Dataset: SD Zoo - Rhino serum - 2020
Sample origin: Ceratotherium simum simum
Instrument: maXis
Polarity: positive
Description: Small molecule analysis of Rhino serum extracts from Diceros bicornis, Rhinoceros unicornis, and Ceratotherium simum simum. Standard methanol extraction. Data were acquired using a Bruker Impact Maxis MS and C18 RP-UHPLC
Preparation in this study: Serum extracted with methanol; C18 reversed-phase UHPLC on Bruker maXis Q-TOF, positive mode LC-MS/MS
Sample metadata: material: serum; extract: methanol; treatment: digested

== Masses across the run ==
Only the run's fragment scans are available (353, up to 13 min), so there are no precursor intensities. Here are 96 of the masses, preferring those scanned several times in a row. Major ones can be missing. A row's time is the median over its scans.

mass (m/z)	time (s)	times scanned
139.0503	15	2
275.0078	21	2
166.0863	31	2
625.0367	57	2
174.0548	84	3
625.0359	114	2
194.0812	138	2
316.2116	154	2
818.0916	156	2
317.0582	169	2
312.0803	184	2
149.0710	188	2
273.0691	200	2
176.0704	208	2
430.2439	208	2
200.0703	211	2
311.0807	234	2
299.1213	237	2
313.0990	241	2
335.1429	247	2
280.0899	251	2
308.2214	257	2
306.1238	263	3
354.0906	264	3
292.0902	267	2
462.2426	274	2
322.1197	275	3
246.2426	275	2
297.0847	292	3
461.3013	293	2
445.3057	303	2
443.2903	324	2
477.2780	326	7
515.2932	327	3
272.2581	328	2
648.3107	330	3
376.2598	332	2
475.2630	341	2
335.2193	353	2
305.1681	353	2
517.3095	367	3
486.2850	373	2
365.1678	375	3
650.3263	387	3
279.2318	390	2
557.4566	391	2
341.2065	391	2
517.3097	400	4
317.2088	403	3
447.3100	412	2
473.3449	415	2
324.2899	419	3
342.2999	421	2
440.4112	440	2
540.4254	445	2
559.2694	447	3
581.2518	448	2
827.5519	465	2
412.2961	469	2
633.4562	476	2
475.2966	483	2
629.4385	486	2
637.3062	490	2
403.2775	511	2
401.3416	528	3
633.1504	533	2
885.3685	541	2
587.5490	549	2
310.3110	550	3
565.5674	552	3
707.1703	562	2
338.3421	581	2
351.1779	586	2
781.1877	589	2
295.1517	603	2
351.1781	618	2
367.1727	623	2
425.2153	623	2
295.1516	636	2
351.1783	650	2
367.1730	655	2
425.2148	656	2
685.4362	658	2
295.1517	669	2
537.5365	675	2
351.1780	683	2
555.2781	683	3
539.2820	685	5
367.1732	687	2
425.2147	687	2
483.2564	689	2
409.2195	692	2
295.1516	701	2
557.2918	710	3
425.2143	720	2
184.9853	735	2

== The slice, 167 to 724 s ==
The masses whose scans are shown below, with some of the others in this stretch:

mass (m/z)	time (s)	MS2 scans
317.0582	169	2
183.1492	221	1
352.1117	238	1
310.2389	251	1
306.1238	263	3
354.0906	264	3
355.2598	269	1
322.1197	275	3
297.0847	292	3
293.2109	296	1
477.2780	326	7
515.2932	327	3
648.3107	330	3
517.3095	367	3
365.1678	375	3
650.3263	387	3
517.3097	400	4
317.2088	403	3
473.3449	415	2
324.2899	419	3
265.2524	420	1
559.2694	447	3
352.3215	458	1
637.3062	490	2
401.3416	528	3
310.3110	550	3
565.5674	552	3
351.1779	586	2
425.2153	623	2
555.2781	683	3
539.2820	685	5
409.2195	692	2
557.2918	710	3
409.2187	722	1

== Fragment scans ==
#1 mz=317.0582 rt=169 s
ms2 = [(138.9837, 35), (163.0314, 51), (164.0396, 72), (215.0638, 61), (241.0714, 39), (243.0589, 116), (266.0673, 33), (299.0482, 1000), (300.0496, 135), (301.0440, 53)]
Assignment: Candidate ion formulas, none certain: C15H13N2O4S+ 0.49. Mass differences fit H2O to 299.0482, C2H2O3 to 243.0589.

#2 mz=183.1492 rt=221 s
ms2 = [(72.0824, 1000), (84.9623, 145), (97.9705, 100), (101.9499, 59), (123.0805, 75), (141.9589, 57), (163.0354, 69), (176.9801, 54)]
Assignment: Ion formula probably C10H19N2O+. This spectrum alone may not be enough to confirm it. Some main peaks are unassigned, so the spectrum may be mixed.

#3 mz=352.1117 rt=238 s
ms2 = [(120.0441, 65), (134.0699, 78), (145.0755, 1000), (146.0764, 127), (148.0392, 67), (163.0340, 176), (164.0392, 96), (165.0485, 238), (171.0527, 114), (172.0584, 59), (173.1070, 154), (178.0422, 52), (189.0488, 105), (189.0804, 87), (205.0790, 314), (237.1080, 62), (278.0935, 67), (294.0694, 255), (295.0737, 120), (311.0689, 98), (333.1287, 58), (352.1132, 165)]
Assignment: Small ions: 173.1070 C11H13N2+, 145.0755 C9H9N2+.

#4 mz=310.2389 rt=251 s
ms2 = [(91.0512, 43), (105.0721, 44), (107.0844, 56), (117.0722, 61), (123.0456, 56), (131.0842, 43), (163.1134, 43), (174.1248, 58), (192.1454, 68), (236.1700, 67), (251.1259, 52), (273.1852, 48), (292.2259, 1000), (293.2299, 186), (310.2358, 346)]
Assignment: Ion formula probably C18H32NO3+.
Annotated peaks: 292.2259 C18H30NO2+ (H2O lost); 310.2358 precursor

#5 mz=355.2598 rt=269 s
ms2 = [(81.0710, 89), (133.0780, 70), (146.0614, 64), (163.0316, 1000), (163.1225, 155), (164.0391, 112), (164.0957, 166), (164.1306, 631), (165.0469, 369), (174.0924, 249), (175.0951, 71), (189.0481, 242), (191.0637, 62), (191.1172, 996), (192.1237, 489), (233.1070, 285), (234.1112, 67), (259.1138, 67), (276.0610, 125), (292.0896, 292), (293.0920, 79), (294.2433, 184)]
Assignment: Small ions: 163.1225 C10H15N2+, 81.0710 C6H9+.

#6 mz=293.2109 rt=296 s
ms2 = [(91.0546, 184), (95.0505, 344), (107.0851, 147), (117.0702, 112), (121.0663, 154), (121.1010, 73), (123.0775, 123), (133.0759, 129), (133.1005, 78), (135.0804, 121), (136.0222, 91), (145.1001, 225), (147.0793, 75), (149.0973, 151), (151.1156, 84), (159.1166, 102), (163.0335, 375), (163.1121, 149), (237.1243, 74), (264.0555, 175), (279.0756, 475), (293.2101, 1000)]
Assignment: The ion is C18H29O3+.

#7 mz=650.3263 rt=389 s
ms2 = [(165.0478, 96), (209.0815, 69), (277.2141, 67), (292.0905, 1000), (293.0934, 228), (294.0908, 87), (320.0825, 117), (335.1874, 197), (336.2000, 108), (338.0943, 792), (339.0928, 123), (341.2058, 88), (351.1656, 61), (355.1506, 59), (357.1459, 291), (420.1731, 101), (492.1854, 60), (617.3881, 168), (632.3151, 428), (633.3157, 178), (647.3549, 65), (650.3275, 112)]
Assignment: Candidate ion formulas, none certain: C32H48N3O11+ 0.09. Mass differences fit H2O to 632.3151.

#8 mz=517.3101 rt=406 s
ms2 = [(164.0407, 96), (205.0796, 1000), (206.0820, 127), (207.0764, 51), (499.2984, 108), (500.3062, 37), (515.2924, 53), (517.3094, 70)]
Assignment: Candidate ion formulas, none certain: C29H45N2O4S+ 0.38. Mass differences fit H2O to 499.2984.

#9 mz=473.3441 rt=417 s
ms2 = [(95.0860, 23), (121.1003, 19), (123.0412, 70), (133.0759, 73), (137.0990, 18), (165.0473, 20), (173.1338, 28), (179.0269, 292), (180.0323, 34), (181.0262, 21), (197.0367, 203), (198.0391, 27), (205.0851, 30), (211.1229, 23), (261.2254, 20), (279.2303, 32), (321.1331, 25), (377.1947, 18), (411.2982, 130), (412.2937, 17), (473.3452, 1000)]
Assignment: Small ions: 173.1338 C13H17+, 133.0759 C8H9N2+, 95.0860 C7H11+.

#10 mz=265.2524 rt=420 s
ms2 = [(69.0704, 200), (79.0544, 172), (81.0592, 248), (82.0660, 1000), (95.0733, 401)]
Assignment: Small ions: 79.0544 C6H7+, 69.0704 C5H9+.

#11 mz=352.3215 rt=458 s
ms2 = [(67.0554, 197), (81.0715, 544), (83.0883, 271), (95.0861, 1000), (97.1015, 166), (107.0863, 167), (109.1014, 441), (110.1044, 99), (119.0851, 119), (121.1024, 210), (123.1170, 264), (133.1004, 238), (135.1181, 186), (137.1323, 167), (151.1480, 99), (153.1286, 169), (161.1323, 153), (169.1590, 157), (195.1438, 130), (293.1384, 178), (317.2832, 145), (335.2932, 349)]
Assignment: A weak lead: FA 22:3, C22H38O2, [M+NH4]+.
Annotated peaks: 67.0554 C5H7+; 95.0861 C7H11+; 97.1015 C7H13+; 107.0863 C8H11+; 109.1014 C8H13+; 119.0851 C9H11+; 121.1024 C9H13+; 123.1170 C9H15+; 133.1004 C10H13+; 137.1323 C10H17+; 151.1480 C11H19+; 153.1286 C10H17O+; 161.1323 C12H17+; 169.1590 C11H21O+; 317.2832 C22H37O+ (H2O + NH3 lost); 335.2932 C22H39O2+ (NH3 lost)

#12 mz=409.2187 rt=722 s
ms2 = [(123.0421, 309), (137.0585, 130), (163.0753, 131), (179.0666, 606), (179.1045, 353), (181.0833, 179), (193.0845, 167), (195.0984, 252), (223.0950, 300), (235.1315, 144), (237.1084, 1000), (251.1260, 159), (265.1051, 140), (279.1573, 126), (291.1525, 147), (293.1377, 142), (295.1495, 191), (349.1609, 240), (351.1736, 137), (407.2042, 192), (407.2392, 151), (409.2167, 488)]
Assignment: Ion formula probably C20H34NaO7+. This spectrum alone may not be enough to confirm it.
Annotated peaks: 123.0421 C5H8NaO2+; 163.0753 C10H11O2+; 179.1045 C9H16NaO2+; 181.0833 C8H14NaO3+; 193.0845 C9H14NaO3+; 195.0984 C9H16NaO3+; 223.0950 C10H16NaO4+; 237.1084 C11H18NaO4+; 251.1260 C12H20NaO4+; 265.1051 C12H18NaO5+; 279.1573 C14H24NaO4+; 293.1377 C14H22NaO5+; 349.1609 C17H26NaO6+ (C3H8O lost); 409.2167 precursor

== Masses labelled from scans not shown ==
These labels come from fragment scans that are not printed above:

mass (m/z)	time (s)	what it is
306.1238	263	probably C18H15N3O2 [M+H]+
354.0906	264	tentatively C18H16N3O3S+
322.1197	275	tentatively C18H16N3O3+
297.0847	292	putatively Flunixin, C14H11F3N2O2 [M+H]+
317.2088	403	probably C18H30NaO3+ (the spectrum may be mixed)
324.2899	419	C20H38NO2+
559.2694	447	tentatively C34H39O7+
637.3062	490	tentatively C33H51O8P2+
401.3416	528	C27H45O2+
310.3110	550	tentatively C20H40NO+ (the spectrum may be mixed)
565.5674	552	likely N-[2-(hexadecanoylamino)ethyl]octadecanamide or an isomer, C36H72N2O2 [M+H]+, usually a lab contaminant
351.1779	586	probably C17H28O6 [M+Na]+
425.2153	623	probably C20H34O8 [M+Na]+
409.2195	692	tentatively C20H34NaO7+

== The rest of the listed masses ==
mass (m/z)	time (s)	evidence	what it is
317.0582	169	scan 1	unknown
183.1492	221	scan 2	tentatively C10H19N2O+ (the spectrum may be mixed)
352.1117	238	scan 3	unknown
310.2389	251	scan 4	tentatively C18H32NO3+
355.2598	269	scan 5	unknown
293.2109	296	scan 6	probably C18H29O3+
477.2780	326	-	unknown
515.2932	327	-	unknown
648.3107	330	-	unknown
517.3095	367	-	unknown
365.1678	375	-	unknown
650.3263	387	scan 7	unknown
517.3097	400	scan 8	unknown
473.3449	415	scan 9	unknown
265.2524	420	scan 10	unknown
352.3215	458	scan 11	tentatively FA 22:3, C22H38O2 [M+NH4]+
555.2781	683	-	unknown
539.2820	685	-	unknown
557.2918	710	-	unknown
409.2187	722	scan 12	tentatively C20H34NaO7+